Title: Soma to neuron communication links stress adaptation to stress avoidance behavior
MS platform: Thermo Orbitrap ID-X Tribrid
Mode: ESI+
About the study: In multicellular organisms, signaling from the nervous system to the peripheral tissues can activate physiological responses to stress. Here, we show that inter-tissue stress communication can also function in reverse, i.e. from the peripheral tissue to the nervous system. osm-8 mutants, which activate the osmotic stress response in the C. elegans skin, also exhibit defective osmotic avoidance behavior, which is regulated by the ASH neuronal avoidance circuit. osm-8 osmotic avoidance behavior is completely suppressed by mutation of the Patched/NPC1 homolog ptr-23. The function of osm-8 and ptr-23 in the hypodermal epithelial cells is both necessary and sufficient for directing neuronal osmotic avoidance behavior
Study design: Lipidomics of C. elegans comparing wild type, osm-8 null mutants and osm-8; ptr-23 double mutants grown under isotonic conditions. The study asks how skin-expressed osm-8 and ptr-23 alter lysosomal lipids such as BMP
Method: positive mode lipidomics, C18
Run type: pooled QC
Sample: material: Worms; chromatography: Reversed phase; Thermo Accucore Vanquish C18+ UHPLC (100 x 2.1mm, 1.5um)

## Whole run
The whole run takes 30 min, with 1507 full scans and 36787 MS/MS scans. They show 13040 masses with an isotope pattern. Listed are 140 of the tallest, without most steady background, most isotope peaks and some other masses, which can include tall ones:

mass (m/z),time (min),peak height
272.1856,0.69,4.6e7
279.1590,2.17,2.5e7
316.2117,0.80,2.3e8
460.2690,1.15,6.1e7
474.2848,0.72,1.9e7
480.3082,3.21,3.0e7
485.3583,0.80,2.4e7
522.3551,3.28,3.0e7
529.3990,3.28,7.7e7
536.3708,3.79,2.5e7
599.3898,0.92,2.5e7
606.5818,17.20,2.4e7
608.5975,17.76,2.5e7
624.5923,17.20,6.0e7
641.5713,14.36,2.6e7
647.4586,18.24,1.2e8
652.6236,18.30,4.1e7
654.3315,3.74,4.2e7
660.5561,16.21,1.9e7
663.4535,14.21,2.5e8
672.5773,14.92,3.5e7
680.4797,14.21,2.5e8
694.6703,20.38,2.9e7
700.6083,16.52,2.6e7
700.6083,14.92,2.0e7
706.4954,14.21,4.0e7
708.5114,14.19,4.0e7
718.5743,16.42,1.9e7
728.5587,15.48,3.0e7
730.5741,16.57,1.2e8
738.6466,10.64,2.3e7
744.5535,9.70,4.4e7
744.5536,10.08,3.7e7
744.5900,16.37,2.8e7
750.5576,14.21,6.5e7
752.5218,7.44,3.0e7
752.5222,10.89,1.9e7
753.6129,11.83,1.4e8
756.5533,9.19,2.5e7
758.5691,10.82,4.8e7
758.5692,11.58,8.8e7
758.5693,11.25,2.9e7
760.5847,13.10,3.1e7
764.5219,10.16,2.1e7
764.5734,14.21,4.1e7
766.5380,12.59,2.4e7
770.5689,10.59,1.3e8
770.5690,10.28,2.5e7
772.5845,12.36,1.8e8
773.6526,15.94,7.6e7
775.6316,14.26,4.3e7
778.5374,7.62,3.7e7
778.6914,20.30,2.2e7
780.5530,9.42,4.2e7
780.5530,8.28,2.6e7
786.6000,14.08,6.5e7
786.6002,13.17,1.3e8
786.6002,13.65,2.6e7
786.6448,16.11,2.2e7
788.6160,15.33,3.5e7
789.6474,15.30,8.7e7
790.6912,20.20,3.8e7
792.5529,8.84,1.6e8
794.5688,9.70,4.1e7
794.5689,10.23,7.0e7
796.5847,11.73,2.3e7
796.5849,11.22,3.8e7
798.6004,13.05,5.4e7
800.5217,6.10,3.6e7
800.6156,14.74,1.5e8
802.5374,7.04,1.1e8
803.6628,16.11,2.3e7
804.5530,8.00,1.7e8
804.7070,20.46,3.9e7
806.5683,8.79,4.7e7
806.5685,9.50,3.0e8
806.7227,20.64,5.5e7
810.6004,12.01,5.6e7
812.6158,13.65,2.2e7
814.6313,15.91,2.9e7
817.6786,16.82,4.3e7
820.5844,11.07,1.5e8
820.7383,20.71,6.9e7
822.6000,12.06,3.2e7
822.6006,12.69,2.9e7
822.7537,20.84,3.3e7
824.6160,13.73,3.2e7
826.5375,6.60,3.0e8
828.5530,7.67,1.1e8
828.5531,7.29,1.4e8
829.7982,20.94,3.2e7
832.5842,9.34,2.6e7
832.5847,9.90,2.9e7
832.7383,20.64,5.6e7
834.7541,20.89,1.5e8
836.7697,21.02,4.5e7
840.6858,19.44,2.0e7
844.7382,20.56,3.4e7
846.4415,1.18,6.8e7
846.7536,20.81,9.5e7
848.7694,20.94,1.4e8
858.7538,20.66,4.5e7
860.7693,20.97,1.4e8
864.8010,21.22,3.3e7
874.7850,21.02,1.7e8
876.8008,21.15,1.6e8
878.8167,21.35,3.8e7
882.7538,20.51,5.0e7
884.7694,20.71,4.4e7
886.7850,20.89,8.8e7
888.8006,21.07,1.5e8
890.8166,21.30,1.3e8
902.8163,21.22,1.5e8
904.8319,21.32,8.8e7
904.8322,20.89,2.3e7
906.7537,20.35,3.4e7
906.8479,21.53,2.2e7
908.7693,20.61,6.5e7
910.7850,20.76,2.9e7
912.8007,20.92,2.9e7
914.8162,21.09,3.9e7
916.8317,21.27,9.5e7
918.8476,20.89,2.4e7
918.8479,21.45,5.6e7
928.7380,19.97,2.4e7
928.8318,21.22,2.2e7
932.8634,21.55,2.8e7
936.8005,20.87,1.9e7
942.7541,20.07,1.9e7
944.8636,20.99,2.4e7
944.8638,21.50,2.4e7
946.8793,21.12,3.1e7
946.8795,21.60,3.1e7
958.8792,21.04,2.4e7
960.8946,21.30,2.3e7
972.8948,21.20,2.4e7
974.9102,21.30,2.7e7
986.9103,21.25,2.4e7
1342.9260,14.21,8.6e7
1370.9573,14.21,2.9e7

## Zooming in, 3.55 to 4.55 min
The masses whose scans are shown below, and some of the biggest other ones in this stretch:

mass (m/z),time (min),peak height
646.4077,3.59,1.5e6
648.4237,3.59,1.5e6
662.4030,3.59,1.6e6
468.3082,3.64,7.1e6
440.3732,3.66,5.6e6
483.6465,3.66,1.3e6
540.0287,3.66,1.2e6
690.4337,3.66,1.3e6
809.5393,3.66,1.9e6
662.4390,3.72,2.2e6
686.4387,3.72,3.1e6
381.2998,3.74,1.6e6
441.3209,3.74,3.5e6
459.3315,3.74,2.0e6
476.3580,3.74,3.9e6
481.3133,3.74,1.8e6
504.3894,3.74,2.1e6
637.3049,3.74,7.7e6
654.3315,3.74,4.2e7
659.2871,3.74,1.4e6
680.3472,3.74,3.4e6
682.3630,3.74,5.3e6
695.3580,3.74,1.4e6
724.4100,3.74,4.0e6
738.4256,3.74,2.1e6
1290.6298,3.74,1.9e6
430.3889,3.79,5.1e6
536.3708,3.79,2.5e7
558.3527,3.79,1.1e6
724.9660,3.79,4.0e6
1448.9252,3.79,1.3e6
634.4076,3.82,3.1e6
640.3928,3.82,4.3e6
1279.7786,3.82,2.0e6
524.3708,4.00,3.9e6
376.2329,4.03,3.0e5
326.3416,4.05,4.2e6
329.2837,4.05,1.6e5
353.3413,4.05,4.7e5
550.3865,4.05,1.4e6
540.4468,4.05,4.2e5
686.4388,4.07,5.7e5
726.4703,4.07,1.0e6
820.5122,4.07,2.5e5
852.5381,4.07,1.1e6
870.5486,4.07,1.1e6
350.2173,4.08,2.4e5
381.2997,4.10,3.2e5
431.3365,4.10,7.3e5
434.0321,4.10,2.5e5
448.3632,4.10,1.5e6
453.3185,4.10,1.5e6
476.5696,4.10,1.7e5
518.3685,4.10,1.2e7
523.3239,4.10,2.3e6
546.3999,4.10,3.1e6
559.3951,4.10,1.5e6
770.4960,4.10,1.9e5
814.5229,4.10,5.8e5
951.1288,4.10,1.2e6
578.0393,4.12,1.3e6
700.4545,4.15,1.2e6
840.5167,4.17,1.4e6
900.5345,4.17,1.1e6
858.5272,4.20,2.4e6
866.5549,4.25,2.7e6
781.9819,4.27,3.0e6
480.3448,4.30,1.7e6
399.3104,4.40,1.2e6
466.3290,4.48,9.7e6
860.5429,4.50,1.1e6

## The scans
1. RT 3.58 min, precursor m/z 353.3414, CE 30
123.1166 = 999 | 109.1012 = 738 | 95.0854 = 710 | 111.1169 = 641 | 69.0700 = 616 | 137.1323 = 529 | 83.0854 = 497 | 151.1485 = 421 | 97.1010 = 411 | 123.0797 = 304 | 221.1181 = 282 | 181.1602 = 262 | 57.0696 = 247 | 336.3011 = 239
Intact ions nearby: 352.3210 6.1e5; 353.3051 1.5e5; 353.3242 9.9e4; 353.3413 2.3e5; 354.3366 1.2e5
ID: The ion is C23H45O2+. Confidence 0.99.
Fragment ions: 57.0696: C4H9+; 69.0700: C5H9+; 83.0854: C6H11+; 95.0854: C7H11+; 97.1010: C7H13+; 109.1012: C8H13+; 111.1169: C8H15+; 123.0797: C8H11O+; 123.1166: C9H15+; 137.1323: C10H17+; 151.1485: C11H19+

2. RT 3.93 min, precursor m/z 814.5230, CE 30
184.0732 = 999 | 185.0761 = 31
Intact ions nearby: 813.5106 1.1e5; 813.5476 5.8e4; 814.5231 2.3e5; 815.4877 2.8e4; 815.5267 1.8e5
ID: Best ion formula, uncertain: C43H77NO11P+. Confidence 0.68. Likely class: Glycerophospholipids.
Fragment ions: 184.0732: C5H15NO4P+

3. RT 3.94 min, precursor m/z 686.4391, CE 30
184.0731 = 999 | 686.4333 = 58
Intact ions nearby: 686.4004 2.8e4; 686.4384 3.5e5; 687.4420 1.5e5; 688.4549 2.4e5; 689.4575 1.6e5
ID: Best ion formula, uncertain: C36H65NO9P+. Confidence 0.63. Likely class: Glycerophospholipids.
Fragment ions: 184.0731: C5H15NO4P+; 686.4333: precursor

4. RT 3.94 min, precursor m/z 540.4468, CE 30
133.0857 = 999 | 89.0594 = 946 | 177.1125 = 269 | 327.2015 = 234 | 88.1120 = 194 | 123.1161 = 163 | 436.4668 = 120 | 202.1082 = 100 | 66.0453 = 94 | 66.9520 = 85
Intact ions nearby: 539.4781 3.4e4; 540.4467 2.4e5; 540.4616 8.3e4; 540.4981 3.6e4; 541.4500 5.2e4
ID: [M+NH4]+ of C28H58O8; a weak lead is CCCCCCCCCCCCCCOCCOCCOCCOCCOCCOCCOCCO or something close to it. Confidence 0.58. Likely class: Organooxygen compounds. The spectrum may be mixed.
Fragment ions: 123.1161: C9H15+; 327.2015: C14H31O8+

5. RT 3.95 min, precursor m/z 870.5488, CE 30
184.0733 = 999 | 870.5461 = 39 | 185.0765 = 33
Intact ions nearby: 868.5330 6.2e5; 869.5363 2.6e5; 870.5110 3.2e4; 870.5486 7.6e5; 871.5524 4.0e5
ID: Best ion formula, uncertain: C46H81NO12P+. Confidence 0.82.
Chance of each structure for C46H81NO12P [M+H]+: CCCCCC(O)C=CC1C(=O)CC(O)C1CCCCCCC(=O)OCC(COP(=O)(O)OCC[N+](C)(C)C)OC(=O)CCCCCCCCc1oc(CCC)c(C)c1C: 0.06; CCCCCC(O)C=CC1C(=O)CC(O)C1CCCCCCC(=O)OC(COC(=O)CCCCCCCCc1oc(CCC)c(C)c1C)COP(=O)(O)OCC[N+](C)(C)C: 0.06; none of these: 0.88
Fragment ions: 184.0733: C5H15NO4P+; 870.5461: precursor

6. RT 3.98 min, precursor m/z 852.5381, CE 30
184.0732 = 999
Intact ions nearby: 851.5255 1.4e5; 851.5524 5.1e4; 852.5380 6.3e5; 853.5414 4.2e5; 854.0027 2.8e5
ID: Best ion formula, uncertain: C46H79NO11P+. Confidence 0.81. Likely class: Glycerophospholipids.
Fragment ions: 184.0732: C5H15NO4P+

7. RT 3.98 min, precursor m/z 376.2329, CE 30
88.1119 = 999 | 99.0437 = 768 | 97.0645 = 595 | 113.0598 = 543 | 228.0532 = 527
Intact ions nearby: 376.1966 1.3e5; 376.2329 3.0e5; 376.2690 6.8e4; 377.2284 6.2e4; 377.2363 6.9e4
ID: Best ion formula, uncertain: C18H34NO7+. A better scan would help confirm this. Confidence 0.86.
Fragment ions: 88.1119: C5H14N+; 97.0645: C6H9O+; 99.0437: C5H7O2+; 113.0598: C6H9O2+

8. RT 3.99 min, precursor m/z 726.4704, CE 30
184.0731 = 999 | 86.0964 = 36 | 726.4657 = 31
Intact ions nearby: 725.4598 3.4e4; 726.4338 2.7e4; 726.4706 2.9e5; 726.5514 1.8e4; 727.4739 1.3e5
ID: Best ion formula, uncertain: C39H69NO9P+. This ion alone may not settle the call. Confidence 0.67.
Fragment ions: 184.0731: C5H15NO4P+; 726.4657: precursor

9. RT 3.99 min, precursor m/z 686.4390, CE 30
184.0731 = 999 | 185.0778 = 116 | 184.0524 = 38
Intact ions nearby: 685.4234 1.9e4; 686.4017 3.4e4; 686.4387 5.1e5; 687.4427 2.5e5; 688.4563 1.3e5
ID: Tentatively the lipid PS 30:2 (C36H66NO10P, [M+H-H2O]+). A better scan would help confirm this. Confidence 0.67.
Fragment ions: 184.0731: C5H15NO4P+

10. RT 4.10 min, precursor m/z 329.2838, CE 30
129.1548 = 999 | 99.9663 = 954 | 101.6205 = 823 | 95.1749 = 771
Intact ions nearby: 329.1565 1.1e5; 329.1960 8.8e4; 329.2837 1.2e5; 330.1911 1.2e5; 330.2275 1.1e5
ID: Best ion formula, uncertain: C23H37O+. This ion alone may not settle the call. Some main peaks are unassigned, so the spectrum may be mixed. The spectrum may be mixed.

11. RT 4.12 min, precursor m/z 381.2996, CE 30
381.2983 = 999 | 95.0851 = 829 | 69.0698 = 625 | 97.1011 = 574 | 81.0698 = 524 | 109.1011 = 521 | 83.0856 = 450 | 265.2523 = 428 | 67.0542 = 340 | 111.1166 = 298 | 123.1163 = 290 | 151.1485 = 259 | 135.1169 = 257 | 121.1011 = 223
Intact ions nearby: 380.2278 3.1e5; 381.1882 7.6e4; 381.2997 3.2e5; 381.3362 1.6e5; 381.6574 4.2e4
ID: The ion is C23H41O4+. Confidence 0.98. Likely class: Glycerolipids. A better scan would help confirm this. The spectrum may be mixed.
Fragment ions: 67.0542: C5H7+; 69.0698: C5H9+; 81.0698: C6H9+; 83.0856: C6H11+; 95.0851: C7H11+; 97.1011: C7H13+; 109.1011: C8H13+; 111.1166: C8H15+; 121.1011: C9H13+; 123.1163: C9H15+; 135.1169: C10H15+; 151.1485: C11H19+; 265.2523: C18H33O+; 381.2983: precursor

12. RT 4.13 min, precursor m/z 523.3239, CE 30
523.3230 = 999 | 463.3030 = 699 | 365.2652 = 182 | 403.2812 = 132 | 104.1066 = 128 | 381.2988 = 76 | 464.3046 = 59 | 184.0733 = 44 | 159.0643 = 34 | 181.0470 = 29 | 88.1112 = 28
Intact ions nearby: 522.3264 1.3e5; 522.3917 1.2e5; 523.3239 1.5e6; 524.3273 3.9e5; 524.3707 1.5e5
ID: Ion C27H48NaO8+, likely [M+Na]+ of C27H48O8; structure open. Confidence 0.98.
Fragment ions: 159.0643: C7H11O4+; 181.0470: C7H10NaO4+; 365.2652: C20H38NaO4+; 381.2988: C23H41O4+; 403.2812: C23H40NaO4+; 463.3030: C25H44NaO6+ (loss of C2H4O2); 523.3230: precursor

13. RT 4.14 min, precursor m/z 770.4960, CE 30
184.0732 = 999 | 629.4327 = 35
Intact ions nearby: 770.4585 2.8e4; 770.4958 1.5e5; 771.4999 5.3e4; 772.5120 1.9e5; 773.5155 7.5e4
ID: Ion C41H73NO10P+, likely [M+H]+ of C41H72NO10P; structure open. Confidence 0.72.
Fragment ions: 184.0732: C5H15NO4P+

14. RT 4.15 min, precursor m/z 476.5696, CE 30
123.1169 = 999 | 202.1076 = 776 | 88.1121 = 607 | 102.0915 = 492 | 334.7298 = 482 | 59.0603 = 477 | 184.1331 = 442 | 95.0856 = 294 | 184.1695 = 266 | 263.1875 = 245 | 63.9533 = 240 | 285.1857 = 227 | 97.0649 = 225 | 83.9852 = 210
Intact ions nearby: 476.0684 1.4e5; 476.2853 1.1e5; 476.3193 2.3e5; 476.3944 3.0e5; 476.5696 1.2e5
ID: Low-mass fragments fit 123.1169 C9H15+, 102.0915 C5H12NO+, 97.0649 C6H9O+, 95.0856 C7H11+, 88.1121 C5H14N+, 59.0603 C2H7N2+. No confident formula. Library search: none. The spectrum may be mixed.

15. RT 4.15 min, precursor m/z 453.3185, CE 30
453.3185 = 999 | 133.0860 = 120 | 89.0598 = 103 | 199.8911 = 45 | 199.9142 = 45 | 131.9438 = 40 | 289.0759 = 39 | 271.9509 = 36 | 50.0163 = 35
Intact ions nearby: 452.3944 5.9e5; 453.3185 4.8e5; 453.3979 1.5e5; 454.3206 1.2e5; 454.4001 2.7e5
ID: Best ion formula, uncertain: C24H46NaO6+. A better scan would help confirm this.

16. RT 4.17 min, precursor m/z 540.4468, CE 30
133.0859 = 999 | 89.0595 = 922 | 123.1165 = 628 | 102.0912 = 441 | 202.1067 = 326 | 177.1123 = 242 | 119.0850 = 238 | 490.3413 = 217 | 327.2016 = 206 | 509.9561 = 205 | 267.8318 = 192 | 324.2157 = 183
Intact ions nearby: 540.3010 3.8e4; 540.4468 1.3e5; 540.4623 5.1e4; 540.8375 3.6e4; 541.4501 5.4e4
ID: The ion is C28H62NO8+. Confidence 0.97. Likely class: Organooxygen compounds. A better scan would help confirm this. The spectrum may be mixed.
Fragment ions: 119.0850: C9H11+; 123.1165: C9H15+; 202.1067: C9H16NO4+; 327.2016: C14H31O8+

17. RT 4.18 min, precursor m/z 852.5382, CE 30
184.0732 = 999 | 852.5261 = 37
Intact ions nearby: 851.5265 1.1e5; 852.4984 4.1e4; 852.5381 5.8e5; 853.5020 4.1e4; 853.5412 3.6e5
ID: Best ion formula, uncertain: C46H79NO11P+. Confidence 0.81.
Fragment ions: 184.0732: C5H15NO4P+

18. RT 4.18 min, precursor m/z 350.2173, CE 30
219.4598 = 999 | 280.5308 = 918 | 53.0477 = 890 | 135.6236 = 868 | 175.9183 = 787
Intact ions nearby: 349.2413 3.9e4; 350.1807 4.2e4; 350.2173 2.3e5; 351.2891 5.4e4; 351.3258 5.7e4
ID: Best ion formula, uncertain: C16H32NO7+. This ion alone may not settle the call. Some main peaks are unassigned, so the spectrum may be mixed.

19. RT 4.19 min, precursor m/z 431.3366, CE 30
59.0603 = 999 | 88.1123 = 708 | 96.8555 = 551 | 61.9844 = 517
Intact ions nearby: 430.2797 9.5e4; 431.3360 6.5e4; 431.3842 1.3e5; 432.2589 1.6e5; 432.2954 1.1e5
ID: Elutes with scan 15, and together they fit one molecule, C24H46O6, as [M+Na]+ there and [M+H]+ here. The ion is then C24H47O6+.

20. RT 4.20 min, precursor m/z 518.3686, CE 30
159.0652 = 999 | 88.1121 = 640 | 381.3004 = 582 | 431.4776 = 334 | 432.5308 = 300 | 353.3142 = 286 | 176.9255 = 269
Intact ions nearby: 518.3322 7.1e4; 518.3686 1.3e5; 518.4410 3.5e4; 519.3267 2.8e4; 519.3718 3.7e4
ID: Elutes with scan 12, and the two masses fit one molecule, C27H48O8, as [M+Na]+ there and [M+NH4]+ here. That would make the ion C27H52NO8+.

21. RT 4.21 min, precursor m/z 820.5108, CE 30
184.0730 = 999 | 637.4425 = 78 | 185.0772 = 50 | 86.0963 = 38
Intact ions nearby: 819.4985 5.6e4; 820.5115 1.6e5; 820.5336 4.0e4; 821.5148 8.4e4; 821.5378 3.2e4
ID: Best ion formula, uncertain: C43H76NNaO10P+. Confidence 0.83. Likely class: Glycerophospholipids. This ion alone may not settle the call.

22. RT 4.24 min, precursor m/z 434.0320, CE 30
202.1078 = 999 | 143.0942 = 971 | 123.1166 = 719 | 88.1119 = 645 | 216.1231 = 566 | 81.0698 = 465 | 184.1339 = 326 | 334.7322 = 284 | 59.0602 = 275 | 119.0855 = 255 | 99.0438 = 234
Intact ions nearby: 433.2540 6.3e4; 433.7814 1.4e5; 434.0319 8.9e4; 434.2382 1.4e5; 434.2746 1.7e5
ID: Low-mass fragments fit 123.1166 C9H15+, 119.0855 C9H11+, 99.0438 C5H7O2+, 88.1119 C5H14N+, 81.0698 C6H9+, 59.0602 C2H7N2+. Formula candidates: C16H18BrN3NaO5+, score 0.10. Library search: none. The spectrum may be mixed.

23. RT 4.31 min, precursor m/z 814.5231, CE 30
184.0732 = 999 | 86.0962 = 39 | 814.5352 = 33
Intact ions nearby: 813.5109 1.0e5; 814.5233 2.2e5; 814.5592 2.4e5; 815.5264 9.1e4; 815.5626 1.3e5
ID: Best ion formula, uncertain: C43H77NO11P+. Confidence 0.68. The spectrum may be mixed.
Fragment ions: 184.0732: C5H15NO4P+

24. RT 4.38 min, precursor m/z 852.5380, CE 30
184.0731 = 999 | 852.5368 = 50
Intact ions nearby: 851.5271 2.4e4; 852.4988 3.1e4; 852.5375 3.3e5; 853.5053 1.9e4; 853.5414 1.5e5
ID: Best ion formula, uncertain: C46H79NO11P+. Confidence 0.81. Likely class: Glycerophospholipids.
Fragment ions: 184.0731: C5H15NO4P+; 852.5368: precursor

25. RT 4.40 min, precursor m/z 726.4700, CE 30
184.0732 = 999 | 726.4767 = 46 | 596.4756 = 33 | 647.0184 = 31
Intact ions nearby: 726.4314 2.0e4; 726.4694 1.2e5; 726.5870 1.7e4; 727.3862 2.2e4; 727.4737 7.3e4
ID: Tentatively the lipid PS O-33:5 (C39H68NO9P, [M+H]+). Confidence 0.70.
Fragment ions: 184.0732: C5H15NO4P+; 726.4767: precursor

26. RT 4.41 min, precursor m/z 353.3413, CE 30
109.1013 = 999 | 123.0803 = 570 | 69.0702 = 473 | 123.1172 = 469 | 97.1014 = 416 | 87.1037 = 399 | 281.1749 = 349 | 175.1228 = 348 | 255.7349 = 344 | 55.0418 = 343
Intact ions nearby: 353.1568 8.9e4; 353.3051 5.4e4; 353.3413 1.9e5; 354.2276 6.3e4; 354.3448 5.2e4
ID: Best ion formula, uncertain: C23H45O2+. Confidence 0.65. The spectrum may be mixed.
Chance of each structure for C23H44O2 [M+H]+: C=CCCCCCOC(=O)CCCCCCCCCCCCCCC (in silico): 0.06; CCCCCOC1CCC(OCC2CCC(CCC)CC2)C(C)C1C: 0.04; none of these: 0.90
Fragment ions: 69.0702: C5H9+; 97.1014: C7H13+; 109.1013: C8H13+; 123.0803: C8H11O+; 123.1172: C9H15+

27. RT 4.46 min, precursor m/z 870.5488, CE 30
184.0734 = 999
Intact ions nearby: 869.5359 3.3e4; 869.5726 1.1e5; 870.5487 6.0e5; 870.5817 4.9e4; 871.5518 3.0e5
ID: Best ion formula, uncertain: C46H81NO12P+. Confidence 0.82.
Chance of each structure for C46H81NO12P [M+H]+: CCCCCC(O)C=CC1C(=O)CC(O)C1CCCCCCC(=O)OCC(COP(=O)(O)OCC[N+](C)(C)C)OC(=O)CCCCCCCCc1oc(CCC)c(C)c1C: 0.06; CCCCCC(O)C=CC1C(=O)CC(O)C1CCCCCCC(=O)OC(COC(=O)CCCCCCCCc1oc(CCC)c(C)c1C)COP(=O)(O)OCC[N+](C)(C)C: 0.06; none of these: 0.88
Fragment ions: 184.0734: C5H15NO4P+

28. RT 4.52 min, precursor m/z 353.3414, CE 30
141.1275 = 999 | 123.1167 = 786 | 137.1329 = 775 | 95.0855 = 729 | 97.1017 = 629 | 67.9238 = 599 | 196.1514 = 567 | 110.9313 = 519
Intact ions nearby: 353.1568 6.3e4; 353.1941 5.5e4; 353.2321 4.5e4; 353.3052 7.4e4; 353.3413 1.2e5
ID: Best ion formula, uncertain: C23H45O2+. Confidence 0.79. The spectrum may be mixed.
Chance of each structure for C23H44O2 [M+H]+: C=C(CCCC(C)CCCC(C)CCCC(C)C)C1COC(C)(C)O1: 0.06; C=CC1(C)OC(C)(C)OC1CCC(C)CCCC(C)CCCC(C)C: 0.03; none of these: 0.91
Fragment ions: 95.0855: C7H11+; 97.1017: C7H13+; 123.1167: C9H15+; 137.1329: C10H17+; 141.1275: C9H17O+

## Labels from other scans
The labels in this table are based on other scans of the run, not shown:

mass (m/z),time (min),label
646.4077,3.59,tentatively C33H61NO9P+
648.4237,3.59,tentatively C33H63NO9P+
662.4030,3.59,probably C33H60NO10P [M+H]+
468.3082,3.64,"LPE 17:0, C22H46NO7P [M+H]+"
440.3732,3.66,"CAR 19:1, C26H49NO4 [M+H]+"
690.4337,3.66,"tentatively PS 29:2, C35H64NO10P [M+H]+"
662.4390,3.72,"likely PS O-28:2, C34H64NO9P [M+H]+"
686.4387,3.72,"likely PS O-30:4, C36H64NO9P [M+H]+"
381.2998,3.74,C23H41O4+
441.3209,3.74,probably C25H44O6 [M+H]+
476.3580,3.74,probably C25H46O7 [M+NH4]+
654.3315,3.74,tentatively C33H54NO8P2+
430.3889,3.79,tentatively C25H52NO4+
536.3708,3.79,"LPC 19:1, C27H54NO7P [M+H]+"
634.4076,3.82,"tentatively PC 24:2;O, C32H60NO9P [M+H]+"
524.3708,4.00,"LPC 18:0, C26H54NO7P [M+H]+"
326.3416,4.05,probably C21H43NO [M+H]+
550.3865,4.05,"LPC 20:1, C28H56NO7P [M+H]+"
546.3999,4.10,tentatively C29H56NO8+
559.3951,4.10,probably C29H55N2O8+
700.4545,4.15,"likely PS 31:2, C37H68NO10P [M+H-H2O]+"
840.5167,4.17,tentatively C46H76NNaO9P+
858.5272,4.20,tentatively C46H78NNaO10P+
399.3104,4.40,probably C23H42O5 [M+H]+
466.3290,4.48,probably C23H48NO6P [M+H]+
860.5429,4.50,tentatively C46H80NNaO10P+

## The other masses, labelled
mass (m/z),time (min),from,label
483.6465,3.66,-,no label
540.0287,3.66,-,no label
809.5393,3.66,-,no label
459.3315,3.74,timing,probably [M+H]+ of the molecule that gives 476.3580 (C25H46O7)
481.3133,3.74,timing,probably [M+Na]+ of the molecule that gives 476.3580 (C25H46O7)
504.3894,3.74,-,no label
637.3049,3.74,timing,probably [M+H]+ of the molecule that gives 654.3315 (tentatively C33H50O8P2)
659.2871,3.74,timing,probably [M+Na]+ of the molecule that gives 654.3315 (tentatively C33H50O8P2)
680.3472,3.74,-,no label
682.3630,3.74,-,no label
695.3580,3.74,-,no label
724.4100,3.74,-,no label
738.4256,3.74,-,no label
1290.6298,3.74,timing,probably [2M+NH4]+ of the molecule that gives 654.3315 (tentatively C33H50O8P2)
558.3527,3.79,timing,probably [M+Na]+ of the molecule that gives 536.3708 (LPC 19:1)
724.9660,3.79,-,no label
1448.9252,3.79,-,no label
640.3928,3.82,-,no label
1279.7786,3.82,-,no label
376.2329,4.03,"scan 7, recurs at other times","tentatively C18H34NO7+ (perhaps background, or a peak's tail)"
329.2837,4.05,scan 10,tentatively C23H37O+ (the spectrum may be mixed)
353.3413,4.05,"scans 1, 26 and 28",C23H45O2+
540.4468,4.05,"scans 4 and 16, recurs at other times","tentatively CCCCCCCCCCCCCCOCCOCCOCCOCCOCCOCCOCCO or an isomer, C28H58O8 [M+NH4]+ (the spectrum may be mixed), usually a lab contaminant (perhaps background, or a peak's tail)"
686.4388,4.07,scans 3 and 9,"tentatively PS 30:2, C36H66NO10P [M+H-H2O]+"
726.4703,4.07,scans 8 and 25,"tentatively PS O-33:5, C39H68NO9P [M+H]+"
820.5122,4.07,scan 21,tentatively C43H76NNaO10P+
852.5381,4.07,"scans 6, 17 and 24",tentatively C46H79NO11P+
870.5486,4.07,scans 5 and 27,tentatively C46H81NO12P+
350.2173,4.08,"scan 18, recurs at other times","tentatively C16H32NO7+ (the spectrum may be mixed) (perhaps background, or a peak's tail)"
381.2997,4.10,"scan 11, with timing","C23H41O4+, probably an in-source fragment of the molecule that gives 523.3239 (C27H48O8)"
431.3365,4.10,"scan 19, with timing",probably [M+H]+ of the molecule that gives 453.3185 (tentatively C24H46O6)
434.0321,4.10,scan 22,no label
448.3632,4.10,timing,probably [M+NH4]+ of the molecule that gives 453.3185 (tentatively C24H46O6)
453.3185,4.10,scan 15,"tentatively C24H46NaO6+, which with 431.3365 and 448.3632 fits [M+Na]+ of C24H46O6"
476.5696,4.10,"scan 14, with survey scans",probably an isotope peak of 476.0680
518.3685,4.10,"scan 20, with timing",probably [M+NH4]+ of the molecule that gives 523.3239 (C27H48O8)
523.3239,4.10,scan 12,probably C27H48O8 [M+Na]+
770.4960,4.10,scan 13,probably C41H72NO10P [M+H]+
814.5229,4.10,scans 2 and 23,tentatively C43H77NO11P+
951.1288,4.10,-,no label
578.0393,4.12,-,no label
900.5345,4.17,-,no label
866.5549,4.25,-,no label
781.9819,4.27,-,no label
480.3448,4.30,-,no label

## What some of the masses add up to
- At 3.74 min, 3 masses probably come from one molecule, C25H46O7: 476.3580 [M+NH4]+, 459.3315 [M+H]+ and 481.3133 [M+Na]+.
- At 3.74 min, 4 masses probably come from one molecule, C33H50O8P2: 654.3315 [M+NH4]+, 637.3049 [M+H]+, 659.2871 [M+Na]+ and 1290.6298 [2M+NH4]+.
- At 3.79 min, 2 masses probably come from one molecule, LPC 19:1 (C27H54NO7P): 536.3708 [M+H]+ and 558.3527 [M+Na]+.
- At 4.10 min, 3 masses probably come from one molecule, C27H48O8: 523.3239 [M+Na]+, 518.3685 [M+NH4]+ and 381.2997 fragment.
- At 4.10 min, 3 masses probably come from one molecule, C24H46O6: 453.3185 [M+Na]+, 431.3365 [M+H]+ and 448.3632 [M+NH4]+.